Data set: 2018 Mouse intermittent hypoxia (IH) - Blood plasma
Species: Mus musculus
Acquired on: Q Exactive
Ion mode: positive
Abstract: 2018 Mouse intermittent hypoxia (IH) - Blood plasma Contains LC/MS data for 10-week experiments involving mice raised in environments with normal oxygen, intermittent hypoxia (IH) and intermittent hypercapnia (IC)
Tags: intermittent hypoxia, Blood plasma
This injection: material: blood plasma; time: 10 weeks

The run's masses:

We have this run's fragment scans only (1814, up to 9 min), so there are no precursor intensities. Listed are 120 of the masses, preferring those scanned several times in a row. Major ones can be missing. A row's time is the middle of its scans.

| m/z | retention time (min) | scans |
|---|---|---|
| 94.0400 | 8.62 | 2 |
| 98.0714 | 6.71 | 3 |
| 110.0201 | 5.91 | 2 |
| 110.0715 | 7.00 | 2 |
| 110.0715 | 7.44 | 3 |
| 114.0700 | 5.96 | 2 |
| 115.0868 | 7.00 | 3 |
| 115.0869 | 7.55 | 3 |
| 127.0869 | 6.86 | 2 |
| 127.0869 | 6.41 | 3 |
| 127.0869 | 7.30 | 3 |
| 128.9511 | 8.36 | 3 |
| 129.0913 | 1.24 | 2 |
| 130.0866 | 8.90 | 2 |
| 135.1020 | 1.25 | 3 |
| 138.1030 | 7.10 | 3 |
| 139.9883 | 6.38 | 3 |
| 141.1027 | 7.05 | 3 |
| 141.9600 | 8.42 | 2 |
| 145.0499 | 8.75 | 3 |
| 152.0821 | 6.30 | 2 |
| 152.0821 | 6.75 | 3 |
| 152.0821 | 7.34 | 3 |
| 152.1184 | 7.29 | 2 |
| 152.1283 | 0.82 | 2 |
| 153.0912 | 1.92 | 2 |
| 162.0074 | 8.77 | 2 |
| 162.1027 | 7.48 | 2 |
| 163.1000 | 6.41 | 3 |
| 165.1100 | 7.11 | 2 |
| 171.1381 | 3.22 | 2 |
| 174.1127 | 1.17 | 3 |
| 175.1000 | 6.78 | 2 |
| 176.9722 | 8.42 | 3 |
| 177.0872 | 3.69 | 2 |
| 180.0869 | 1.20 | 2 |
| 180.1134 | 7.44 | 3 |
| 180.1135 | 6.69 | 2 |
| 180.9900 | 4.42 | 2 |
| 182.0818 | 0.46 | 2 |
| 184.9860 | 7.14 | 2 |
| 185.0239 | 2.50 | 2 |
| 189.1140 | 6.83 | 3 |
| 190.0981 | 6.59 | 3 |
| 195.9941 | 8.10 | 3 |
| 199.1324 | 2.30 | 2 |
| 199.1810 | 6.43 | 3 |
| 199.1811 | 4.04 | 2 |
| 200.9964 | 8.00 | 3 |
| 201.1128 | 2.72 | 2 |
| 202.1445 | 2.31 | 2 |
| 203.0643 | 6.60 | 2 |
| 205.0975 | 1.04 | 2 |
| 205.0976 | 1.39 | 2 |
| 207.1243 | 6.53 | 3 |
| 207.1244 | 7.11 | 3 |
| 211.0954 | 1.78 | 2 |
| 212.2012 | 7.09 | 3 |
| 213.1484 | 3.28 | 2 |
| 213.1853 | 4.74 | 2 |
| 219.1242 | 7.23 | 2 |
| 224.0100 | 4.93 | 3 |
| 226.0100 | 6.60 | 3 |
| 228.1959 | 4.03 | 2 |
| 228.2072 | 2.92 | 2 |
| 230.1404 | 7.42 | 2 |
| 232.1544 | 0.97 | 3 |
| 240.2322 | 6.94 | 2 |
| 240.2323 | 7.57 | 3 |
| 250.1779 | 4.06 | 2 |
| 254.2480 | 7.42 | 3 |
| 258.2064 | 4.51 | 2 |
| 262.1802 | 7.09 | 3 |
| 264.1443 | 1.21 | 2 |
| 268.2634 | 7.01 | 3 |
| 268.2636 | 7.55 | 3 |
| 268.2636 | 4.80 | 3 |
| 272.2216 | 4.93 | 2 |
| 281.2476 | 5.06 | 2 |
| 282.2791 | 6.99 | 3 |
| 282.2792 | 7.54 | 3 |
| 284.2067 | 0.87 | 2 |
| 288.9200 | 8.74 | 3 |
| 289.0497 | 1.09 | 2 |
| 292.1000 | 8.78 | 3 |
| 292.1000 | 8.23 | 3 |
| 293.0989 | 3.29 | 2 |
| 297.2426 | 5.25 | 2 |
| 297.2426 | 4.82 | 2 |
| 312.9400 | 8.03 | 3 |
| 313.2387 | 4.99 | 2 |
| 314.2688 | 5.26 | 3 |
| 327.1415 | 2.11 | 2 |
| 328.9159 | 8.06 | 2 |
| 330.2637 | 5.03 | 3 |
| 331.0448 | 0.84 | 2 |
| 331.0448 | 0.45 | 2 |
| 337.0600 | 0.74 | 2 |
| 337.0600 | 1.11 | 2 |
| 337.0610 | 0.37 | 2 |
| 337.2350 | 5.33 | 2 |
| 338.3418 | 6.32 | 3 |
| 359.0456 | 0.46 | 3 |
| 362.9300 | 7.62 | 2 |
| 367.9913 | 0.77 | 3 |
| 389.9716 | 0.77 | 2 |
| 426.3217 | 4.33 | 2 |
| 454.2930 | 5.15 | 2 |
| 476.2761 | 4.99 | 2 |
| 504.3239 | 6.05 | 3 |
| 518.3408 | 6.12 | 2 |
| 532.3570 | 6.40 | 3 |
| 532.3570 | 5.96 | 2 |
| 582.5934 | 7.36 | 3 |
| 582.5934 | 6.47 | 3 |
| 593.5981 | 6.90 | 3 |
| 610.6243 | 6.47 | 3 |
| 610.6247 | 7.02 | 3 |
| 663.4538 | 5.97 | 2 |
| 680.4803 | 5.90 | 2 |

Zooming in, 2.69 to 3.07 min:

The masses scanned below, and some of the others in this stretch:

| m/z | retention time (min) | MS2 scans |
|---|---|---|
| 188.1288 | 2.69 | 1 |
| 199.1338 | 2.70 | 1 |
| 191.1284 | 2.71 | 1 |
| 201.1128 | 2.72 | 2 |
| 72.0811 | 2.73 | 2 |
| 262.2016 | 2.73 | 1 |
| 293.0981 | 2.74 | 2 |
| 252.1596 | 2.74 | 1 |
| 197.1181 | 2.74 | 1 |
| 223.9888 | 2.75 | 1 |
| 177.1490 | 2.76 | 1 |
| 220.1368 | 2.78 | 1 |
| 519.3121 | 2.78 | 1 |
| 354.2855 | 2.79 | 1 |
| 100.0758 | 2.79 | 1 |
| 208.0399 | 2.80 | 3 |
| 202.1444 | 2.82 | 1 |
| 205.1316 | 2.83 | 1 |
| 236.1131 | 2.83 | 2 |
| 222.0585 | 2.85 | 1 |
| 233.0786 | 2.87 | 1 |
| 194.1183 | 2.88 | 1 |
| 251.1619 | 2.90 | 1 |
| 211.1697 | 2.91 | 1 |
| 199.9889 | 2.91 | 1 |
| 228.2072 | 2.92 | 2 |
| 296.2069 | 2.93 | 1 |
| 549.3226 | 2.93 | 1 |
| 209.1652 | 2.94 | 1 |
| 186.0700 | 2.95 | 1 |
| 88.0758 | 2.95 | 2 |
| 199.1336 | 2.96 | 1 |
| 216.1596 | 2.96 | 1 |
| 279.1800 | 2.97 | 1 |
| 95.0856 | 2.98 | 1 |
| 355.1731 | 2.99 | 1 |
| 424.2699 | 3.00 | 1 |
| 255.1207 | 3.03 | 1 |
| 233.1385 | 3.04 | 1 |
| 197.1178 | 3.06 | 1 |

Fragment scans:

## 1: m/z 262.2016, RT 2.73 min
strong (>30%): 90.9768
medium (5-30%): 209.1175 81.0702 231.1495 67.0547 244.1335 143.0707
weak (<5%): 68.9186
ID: No confident match or formula.

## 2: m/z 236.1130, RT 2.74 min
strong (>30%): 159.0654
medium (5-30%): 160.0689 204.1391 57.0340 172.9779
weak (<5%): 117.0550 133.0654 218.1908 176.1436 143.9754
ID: [M+NH4]+ of C9H14O6; best candidate, uncertain: triacetin, CC(=O)OCC(COC(C)=O)OC(C)=O. Estimated probability 0.54.
Fragment ions: m/z 159.0654 C7H11O4+ loss of C2H7NO2; m/z 57.0340 C3H5O+ loss of C6H13NO5
Structure candidates for C9H14O6 [M+NH4]+, most likely first: triacetin, CC(=O)OCC(COC(C)=O)OC(C)=O, p=54%; none of these, p=46%

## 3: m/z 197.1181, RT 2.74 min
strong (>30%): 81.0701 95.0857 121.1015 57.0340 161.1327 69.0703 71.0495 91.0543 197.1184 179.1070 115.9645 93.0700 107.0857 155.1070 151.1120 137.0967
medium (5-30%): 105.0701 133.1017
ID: Ion formula C11H17O3+; adduct and structure open. Estimated probability 0.92.
Fragment ions: m/z 197.1184 precursor; m/z 179.1070 C11H15O2+ loss of H2O; m/z 155.1070 C9H15O2+ loss of C2H2O; m/z 151.1120 C10H15O+ loss of CH2O2; m/z 137.0967 C9H13O+ loss of C2H4O2; m/z 133.1017 C10H13+ loss of CH2O2 + H2O; m/z 121.1015 C9H13+ loss of C2H4O3; m/z 107.0857 C8H11+ loss of C3H6O3; m/z 105.0701 C8H9+ loss of C3H8O3; m/z 95.0857 C7H11+ loss of C4H6O3; m/z 93.0700 C7H9+ loss of C4H8O3; m/z 91.0543 C7H7+ loss of C4H10O3; m/z 81.0701 C6H9+ loss of C5H8O3; m/z 71.0495 C4H7O+ loss of C7H10O2; m/z 69.0703 C5H9+ loss of C6H8O3; m/z 57.0340 C3H5O+ loss of C8H12O2

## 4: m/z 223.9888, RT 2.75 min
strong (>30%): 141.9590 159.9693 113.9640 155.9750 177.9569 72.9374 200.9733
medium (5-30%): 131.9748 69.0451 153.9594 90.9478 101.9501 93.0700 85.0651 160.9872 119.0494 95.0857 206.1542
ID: Reads as inorganic or metal-containing ion. Estimated probability 0.80.

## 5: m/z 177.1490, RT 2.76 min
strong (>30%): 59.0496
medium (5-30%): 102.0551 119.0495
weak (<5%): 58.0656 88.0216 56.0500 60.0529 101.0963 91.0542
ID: C9H21O3+; most likely C9H20O3 as [M+H]+. No structure assigned. Estimated probability 0.80. Likely class: Organooxygen compounds.
Fragment ions: m/z 59.0496 C3H7O+ loss of C6H14O2
Structure candidates for C9H20O3 [M+H]+, most likely first: 1-(1-propoxypropan-2-yloxy)propan-2-ol, CCCOCC(C)OCC(C)O, p=21%; none of these, p=79%

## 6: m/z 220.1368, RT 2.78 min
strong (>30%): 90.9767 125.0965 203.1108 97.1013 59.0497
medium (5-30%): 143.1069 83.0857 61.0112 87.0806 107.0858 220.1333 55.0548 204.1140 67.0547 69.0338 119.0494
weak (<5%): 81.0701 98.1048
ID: Ion formula C10H22NO2S+; adduct and structure open. Estimated probability 0.96.
Fragment ions: m/z 203.1108 C10H19O2S+ loss of NH3; m/z 143.1069 C8H15O2+ loss of C2H7NS; m/z 125.0965 C8H13O+; m/z 107.0858 C8H11+; m/z 97.1013 C7H13+ loss of C3H9NO2S; m/z 87.0806 C5H11O+ loss of C5H11NOS; m/z 83.0857 C6H11+ loss of C4H11NO2S; m/z 81.0701 C6H9+; m/z 69.0338 C4H5O+; m/z 67.0547 C5H7+; m/z 61.0112 C2H5S+ loss of C8H17NO2; m/z 59.0497 C3H7O+ loss of C7H15NOS; m/z 55.0548 C4H7+ loss of C6H15NO2S

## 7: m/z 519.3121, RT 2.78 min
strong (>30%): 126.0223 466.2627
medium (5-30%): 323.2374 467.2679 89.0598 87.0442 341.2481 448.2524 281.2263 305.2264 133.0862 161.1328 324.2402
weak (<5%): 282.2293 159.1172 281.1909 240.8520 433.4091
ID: C25H47N2O7S+; most likely C25H43NO7S as [M+NH4]+. No structure assigned. Estimated probability 0.89. Likely class: Steroids and steroid derivatives.
Fragment ions: m/z 466.2627 C25H40NO5S+ loss of 2 H2O + NH3; m/z 448.2524 C25H38NO4S+; m/z 341.2481 C23H33O2+; m/z 281.2263 C21H29+; m/z 161.1328 C12H17+; m/z 159.1172 C12H15+; m/z 126.0223 C2H8NO3S+; m/z 87.0442 C4H7O2+
Structure candidates for C25H43NO7S [M+NH4]+, most likely first: CC(CC(=O)NCCS(=O)(=O)O)C1CCC2C3C(O)C(O)C4CC(O)CCC4(C)C3CCC12C (in silico), p=15%; CC(CC(=O)NCCS(=O)(=O)O)C1CCC2C3C(O)CC4CC(O)CCC4(C)C3CC(O)C12C, p=5%; none of these, p=80%

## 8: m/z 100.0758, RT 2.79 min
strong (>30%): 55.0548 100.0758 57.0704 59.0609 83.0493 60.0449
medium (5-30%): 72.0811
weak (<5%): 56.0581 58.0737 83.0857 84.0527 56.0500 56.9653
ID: C5H10NO+; most likely C5H9NO as [M+H]+. No structure assigned. Estimated probability 0.80.
Fragment ions: m/z 100.0758 precursor; m/z 83.0493 C5H7O+ loss of NH3; m/z 72.0811 C4H10N+ loss of CO; m/z 60.0449 C2H6NO+ loss of C3H4; m/z 57.0704 C4H9+ loss of HNCO; m/z 55.0548 C4H7+ loss of CH3NO
Structure candidates for C5H9NO [M+H]+, most likely first: 2-methylbut-2-enamide, CC=C(C)C(N)=O, p=18%; none of these, p=82%

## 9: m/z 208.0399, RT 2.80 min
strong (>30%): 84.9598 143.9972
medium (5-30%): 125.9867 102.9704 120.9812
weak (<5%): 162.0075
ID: Reads as calcium adduct ion (CaC7H10N3O2+). Estimated probability 0.80.

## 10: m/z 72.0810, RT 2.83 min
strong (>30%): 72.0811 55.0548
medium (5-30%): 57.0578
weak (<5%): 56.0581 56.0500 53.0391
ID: Tentative composition C4H10N+. Estimated probability 0.87.
Fragment ions: m/z 72.0811 precursor; m/z 55.0548 C4H7+ loss of NH3

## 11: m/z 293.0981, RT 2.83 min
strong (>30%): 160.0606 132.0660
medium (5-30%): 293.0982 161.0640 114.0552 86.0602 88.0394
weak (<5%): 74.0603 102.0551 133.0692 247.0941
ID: Level 2: EDTA | C10H16N2O8 | [M+H]+ | O=C(O)CN(CCN(CC(=O)O)CC(=O)O)CC(=O)O. Belongs to Organic acids and derivatives / Carboxylic acids and derivatives.
Fragment ions: m/z 293.0982 precursor; m/z 160.0606 C6H10NO4+ loss of C4H7NO4; m/z 132.0660 C5H10NO3+ loss of C5H7NO5; m/z 114.0552 C5H8NO2+ loss of C5H9NO6; m/z 102.0551 C4H8NO2+ loss of C6H9NO6; m/z 88.0394 C3H6NO2+; m/z 86.0602 C4H8NO+; m/z 74.0603 C3H8NO+

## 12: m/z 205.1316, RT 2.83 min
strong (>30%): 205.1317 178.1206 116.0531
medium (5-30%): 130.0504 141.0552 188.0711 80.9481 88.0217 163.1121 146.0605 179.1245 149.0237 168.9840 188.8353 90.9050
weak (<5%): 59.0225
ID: Ion formula C10H18N2NaO+; adduct and structure open. A better scan would help confirm this.

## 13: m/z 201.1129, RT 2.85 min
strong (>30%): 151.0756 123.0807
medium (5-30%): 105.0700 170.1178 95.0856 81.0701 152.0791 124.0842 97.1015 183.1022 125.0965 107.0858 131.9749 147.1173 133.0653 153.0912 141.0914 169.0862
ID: C10H17O4+; most likely C10H16O4 as [M+H]+. No structure assigned. Estimated probability 0.89.
Fragment ions: m/z 183.1022 C10H15O3+ loss of H2O; m/z 169.0862 C9H13O3+ loss of CH4O; m/z 153.0912 C9H13O2+ loss of CH4O2; m/z 151.0756 C9H11O2+; m/z 141.0914 C8H13O2+ loss of C2H4O2; m/z 133.0653 C9H9O+; m/z 125.0965 C8H13O+ loss of C2H4O3; m/z 123.0807 C8H11O+ loss of C2H6O3; m/z 107.0858 C8H11+ loss of C2H6O4; m/z 105.0700 C8H9+; m/z 97.1015 C7H13+ loss of C3H4O4; m/z 95.0856 C7H11+ loss of C3H6O4; m/z 81.0701 C6H9+ loss of C4H8O4
Structure candidates for C10H16O4 [M+H]+, most likely first: COC(=O)C1C(CC=O)CC(O)C1C, p=13%; COC(=O)C1CC2CCC1C(O)C2O, p=5%; 2-(4-methoxycarbonylcyclohexyl)acetic acid, COC(=O)C1CCC(CC(=O)O)CC1, p=4%; methyl 5-(5-oxooxolan-2-yl)pentanoate, COC(=O)CCCCC1CCC(=O)O1, p=3%; none of these, p=75%

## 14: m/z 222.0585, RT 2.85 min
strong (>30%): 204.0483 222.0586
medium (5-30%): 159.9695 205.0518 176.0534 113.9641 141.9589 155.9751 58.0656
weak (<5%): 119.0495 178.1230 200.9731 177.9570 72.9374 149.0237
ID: C11H12NO2S+; most likely C11H11NO2S as [M+H]+. No structure assigned. Estimated probability 0.87.
Fragment ions: m/z 222.0586 precursor; m/z 204.0483 C11H10NOS+ loss of H2O; m/z 176.0534 C10H10NS+ loss of CH2O2; m/z 119.0495 C8H7O+ loss of C3H5NOS; m/z 113.9641 C3NO2S+ loss of C8H12; m/z 58.0656 C3H8N+ loss of C8H4O2S

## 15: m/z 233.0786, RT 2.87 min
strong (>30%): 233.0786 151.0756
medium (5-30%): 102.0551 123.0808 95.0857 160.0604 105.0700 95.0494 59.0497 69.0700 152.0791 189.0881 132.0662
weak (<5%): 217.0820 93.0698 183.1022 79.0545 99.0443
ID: Tentatively COc1ccc(CCC(=O)O)cc1OC or a related isomer (C11H14O4, [M+Na]+). A better scan would help confirm this. Estimated probability 0.52.
Fragment ions: m/z 233.0786 precursor; m/z 189.0881 C10H14NaO2+ loss of CO2; m/z 151.0756 C9H11O2+ loss of C2H3NaO2; m/z 123.0808 C8H11O+ loss of C3H3NaO3; m/z 105.0700 C8H9+ loss of C3H5NaO4; m/z 99.0443 C5H7O2+ loss of C6H7NaO2; m/z 95.0857 C7H11+ loss of C4H3NaO4; m/z 95.0494 C6H7O+ loss of C5H7NaO3; m/z 93.0698 C7H9+ loss of C4H5NaO4; m/z 79.0545 C6H7+ loss of C5H7NaO4; m/z 69.0700 C5H9+ loss of C6H5NaO4; m/z 59.0497 C3H7O+ loss of C8H7NaO3
Structure candidates for C11H14O4 [M+Na]+, most likely first: COc1ccc(CCC(=O)O)cc1OC, p=10%; none of these, p=90%

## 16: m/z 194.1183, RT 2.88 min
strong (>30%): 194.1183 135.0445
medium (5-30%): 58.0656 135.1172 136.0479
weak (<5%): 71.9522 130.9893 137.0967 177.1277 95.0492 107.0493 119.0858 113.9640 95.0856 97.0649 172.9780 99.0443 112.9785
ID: Ion formula C11H16NO2+; adduct and structure open. Estimated probability 1.00.
Fragment ions: m/z 194.1183 precursor; m/z 137.0967 C9H13O+ loss of C2H3NO; m/z 135.1172 C10H15+ loss of CHNO2; m/z 135.0445 C8H7O2+ loss of C3H9N; m/z 107.0493 C7H7O+ loss of C4H9NO; m/z 95.0492 C6H7O+ loss of C5H9NO; m/z 58.0656 C3H8N+ loss of C8H8O2

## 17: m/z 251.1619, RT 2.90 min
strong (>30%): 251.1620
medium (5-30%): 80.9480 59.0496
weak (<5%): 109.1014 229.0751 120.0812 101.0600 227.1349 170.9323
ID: Fragments with one fitting formula: 109.1014 C8H13+, 101.0600 C5H9O2+, 59.0496 C3H7O+.

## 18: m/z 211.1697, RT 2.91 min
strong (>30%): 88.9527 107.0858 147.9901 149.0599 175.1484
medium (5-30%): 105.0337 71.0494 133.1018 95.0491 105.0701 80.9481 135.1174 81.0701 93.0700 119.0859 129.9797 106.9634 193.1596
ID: C13H23O2+; most likely C13H22O2 as [M+H]+. No structure assigned. Estimated probability 0.95.
Fragment ions: m/z 193.1596 C13H21O+ loss of H2O; m/z 175.1484 C13H19+ loss of 2 H2O; m/z 135.1174 C10H15+ loss of C3H8O2; m/z 133.1018 C10H13+; m/z 107.0858 C8H11+ loss of C5H12O2; m/z 105.0701 C8H9+; m/z 95.0491 C6H7O+ loss of C7H16O; m/z 93.0700 C7H9+ loss of C6H14O2; m/z 81.0701 C6H9+ loss of C7H14O2; m/z 71.0494 C4H7O+ loss of C9H16O

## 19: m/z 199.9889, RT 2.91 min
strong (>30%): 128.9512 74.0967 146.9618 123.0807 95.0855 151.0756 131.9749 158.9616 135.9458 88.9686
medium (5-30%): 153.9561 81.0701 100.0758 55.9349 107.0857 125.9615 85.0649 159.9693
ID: Reads as iron adduct ion (FeC6H7N3Na+). A better scan would help confirm this. Estimated probability 0.94.

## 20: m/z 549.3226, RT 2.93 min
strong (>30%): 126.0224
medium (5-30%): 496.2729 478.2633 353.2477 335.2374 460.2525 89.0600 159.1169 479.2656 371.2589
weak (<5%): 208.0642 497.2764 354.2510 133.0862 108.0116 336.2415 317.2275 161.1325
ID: Fragments with one fitting formula: 159.1169 C12H15+, 89.0600 C4H9O2+. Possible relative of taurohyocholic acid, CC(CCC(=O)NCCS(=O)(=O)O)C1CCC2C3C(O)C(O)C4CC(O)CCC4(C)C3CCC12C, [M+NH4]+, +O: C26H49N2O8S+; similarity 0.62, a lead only.

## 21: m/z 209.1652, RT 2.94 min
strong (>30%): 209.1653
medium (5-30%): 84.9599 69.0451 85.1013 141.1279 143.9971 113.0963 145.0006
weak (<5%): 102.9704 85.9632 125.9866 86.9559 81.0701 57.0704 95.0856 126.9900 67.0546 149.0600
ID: Tentative composition C12H21N2O+.

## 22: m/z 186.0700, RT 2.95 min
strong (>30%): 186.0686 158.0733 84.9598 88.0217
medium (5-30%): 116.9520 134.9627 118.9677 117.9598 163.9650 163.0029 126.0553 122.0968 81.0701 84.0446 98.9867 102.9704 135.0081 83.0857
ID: Fragments with one fitting formula: 122.0968 C8H12N+, 84.0446 C4H6NO+, 83.0857 C6H11+, 81.0701 C6H9+.

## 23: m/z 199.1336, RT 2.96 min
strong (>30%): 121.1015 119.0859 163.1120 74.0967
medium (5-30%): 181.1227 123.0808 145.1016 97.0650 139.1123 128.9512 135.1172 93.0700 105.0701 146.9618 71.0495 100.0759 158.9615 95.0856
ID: C11H19O3+; most likely C11H18O3 as [M+H]+. No structure assigned. A better scan would help confirm this. Estimated probability 0.79.
Fragment ions: m/z 181.1227 C11H17O2+ loss of H2O; m/z 163.1120 C11H15O+ loss of 2 H2O; m/z 145.1016 C11H13+ loss of 3 H2O; m/z 139.1123 C9H15O+ loss of C2H4O2; m/z 135.1172 C10H15+ loss of CH2O2 + H2O; m/z 123.0808 C8H11O+ loss of C3H8O2; m/z 121.1015 C9H13+ loss of C2H6O3; m/z 119.0859 C9H11+; m/z 105.0701 C8H9+; m/z 97.0650 C6H9O+ loss of C5H10O2; m/z 95.0856 C7H11+ loss of C4H8O3; m/z 93.0700 C7H9+ loss of C4H10O3; m/z 71.0495 C4H7O+ loss of C7H12O2

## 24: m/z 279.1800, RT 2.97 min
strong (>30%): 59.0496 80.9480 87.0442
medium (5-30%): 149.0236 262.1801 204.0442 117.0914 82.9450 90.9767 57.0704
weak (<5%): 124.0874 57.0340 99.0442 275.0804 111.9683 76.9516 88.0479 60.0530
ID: C13H27O6+; most likely C13H26O6 as [M+H]+. No structure assigned. Estimated probability 0.86.
Fragment ions: m/z 117.0914 C6H13O2+ loss of C7H14O4; m/z 99.0442 C5H7O2+; m/z 87.0442 C4H7O2+ loss of C9H20O4; m/z 59.0496 C3H7O+; m/z 57.0704 C4H9+; m/z 57.0340 C3H5O+

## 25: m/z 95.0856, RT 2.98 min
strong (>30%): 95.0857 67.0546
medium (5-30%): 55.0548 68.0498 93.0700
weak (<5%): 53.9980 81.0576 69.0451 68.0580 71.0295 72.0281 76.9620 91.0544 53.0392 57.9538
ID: C7H11+; most likely C7H12O as [M+H-H2O]+. No structure assigned. A better scan would help confirm this. Estimated probability 0.82.
Fragment ions: m/z 95.0857 precursor; m/z 67.0546 C5H7+ loss of C2H4; m/z 55.0548 C4H7+ loss of C3H4
Structure candidates for C7H12O [M+H-H2O]+, most likely first: 2E,4Z-Heptadien-1-ol, CCC=CC=CCO, p=19%; none of these, p=81%

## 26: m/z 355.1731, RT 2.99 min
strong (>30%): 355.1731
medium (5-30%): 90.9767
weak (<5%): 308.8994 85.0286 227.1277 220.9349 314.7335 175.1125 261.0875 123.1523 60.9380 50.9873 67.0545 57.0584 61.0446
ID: Tentative composition C16H28NaO7+. This spectrum alone may not be enough to confirm it.

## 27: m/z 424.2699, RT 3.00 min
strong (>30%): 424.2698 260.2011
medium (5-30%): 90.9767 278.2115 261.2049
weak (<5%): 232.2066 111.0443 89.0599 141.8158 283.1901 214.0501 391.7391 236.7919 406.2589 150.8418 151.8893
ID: Tentative composition C23H38NO6+. Estimated probability 0.62.
Fragment ions: m/z 424.2698 precursor; m/z 283.1901 C16H27O4+ loss of C7H11NO2; m/z 278.2115 C17H28NO2+ loss of C6H10O4; m/z 260.2011 C17H26NO+ loss of C6H12O5; m/z 232.2066 C16H26N+ loss of C7H12O6; m/z 111.0443 C6H7O2+

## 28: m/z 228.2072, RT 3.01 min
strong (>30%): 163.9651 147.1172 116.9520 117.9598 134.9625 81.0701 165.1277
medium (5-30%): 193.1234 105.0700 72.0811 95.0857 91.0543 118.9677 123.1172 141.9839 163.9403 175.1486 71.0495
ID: Fragments with one fitting formula: 123.1172 C9H15+, 95.0857 C7H11+, 81.0701 C6H9+, 72.0811 C4H10N+, 71.0495 C4H7O+.

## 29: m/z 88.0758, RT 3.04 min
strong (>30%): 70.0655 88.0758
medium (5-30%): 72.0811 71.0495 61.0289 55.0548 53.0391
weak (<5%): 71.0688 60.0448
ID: C4H10NO+; most likely C4H9NO as [M+H]+. No structure assigned. Estimated probability 0.93.
Fragment ions: m/z 88.0758 precursor; m/z 71.0495 C4H7O+ loss of NH3; m/z 70.0655 C4H8N+ loss of H2O; m/z 53.0391 C4H5+ loss of H2O + NH3
Structure candidates for C4H9NO [M+H]+, most likely first: Isobutyramide, CC(C)C(N)=O, p=38%; 3-aminobutan-2-one, CC(=O)C(C)N, p=5%; none of these, p=57%

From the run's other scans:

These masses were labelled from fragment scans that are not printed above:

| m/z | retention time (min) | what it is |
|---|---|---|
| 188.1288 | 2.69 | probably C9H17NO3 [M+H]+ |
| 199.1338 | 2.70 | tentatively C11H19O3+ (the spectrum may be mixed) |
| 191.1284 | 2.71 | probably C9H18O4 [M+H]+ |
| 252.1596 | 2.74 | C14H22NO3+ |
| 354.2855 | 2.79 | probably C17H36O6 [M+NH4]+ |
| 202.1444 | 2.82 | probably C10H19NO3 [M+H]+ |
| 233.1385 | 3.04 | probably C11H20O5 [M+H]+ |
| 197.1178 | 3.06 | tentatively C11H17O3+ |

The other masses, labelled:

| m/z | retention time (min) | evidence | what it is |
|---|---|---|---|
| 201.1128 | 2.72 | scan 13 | probably C10H16O4 [M+H]+ |
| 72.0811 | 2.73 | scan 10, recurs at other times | tentatively C4H10N+ (perhaps background, or a peak's tail) |
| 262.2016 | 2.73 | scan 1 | unknown |
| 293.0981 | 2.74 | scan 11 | putatively EDTA, C10H16N2O8 [M+H]+, usually a lab contaminant |
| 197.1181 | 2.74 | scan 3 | C11H17O3+ |
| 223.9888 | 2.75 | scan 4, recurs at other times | probably an inorganic or metal-containing ion (perhaps background, or a peak's tail) |
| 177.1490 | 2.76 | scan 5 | probably C9H20O3 [M+H]+ |
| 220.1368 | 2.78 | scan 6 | C10H22NO2S+ |
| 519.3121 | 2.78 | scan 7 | probably C25H43NO7S [M+NH4]+ |
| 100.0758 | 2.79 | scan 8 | probably C5H9NO [M+H]+ |
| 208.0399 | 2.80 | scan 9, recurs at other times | probably a calcium adduct ion (perhaps background, or a peak's tail) |
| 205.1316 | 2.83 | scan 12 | probably C10H18N2NaO+ |
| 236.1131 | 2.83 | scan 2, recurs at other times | tentatively triacetin, C9H14O6 [M+NH4]+ (perhaps background, or a peak's tail) |
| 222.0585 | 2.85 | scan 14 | probably C11H11NO2S [M+H]+ |
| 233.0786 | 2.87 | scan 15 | tentatively COc1ccc(CCC(=O)O)cc1OC or an isomer, C11H14O4 [M+Na]+ |
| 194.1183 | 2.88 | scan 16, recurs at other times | C11H16NO2+ (perhaps background, or a peak's tail) |
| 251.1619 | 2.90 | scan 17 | unknown |
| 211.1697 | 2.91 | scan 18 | probably C13H22O2 [M+H]+ |
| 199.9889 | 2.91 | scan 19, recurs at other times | probably an iron adduct ion (perhaps background, or a peak's tail) |
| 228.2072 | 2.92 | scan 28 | unknown |
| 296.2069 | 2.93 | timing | probably [M+NH4]+ of the molecule that gives 279.1800 (C13H26O6) |
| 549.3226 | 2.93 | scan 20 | unknown |
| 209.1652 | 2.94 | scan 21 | tentatively C12H21N2O+ |
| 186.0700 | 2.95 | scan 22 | unknown |
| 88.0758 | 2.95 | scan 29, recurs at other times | probably C4H9NO [M+H]+ (perhaps background, or a peak's tail) |
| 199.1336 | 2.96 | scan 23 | probably C11H18O3 [M+H]+ |
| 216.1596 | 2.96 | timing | probably [M+NH4]+ of the molecule that gives 199.1336 (C11H18O3) |
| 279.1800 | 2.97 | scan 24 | probably C13H26O6 [M+H]+ |
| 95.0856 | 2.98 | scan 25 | probably C7H12O [M+H-H2O]+ |
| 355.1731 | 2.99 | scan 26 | tentatively C16H28NaO7+ |
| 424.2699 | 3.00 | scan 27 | tentatively C23H38NO6+ |
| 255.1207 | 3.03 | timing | probably [M+Na]+ of the molecule that gives 233.1385 (C11H20O5) |

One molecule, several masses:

- At 2.96 min, 2 masses probably come from one molecule, C11H18O3: 199.1336 [M+H]+ and 216.1596 [M+NH4]+.
- At 2.97 min, 2 masses probably come from one molecule, C13H26O6: 279.1800 [M+H]+ and 296.2069 [M+NH4]+.
- At 3.04 min, 2 masses probably come from one molecule, C11H20O5: 233.1385 [M+H]+ and 255.1207 [M+Na]+.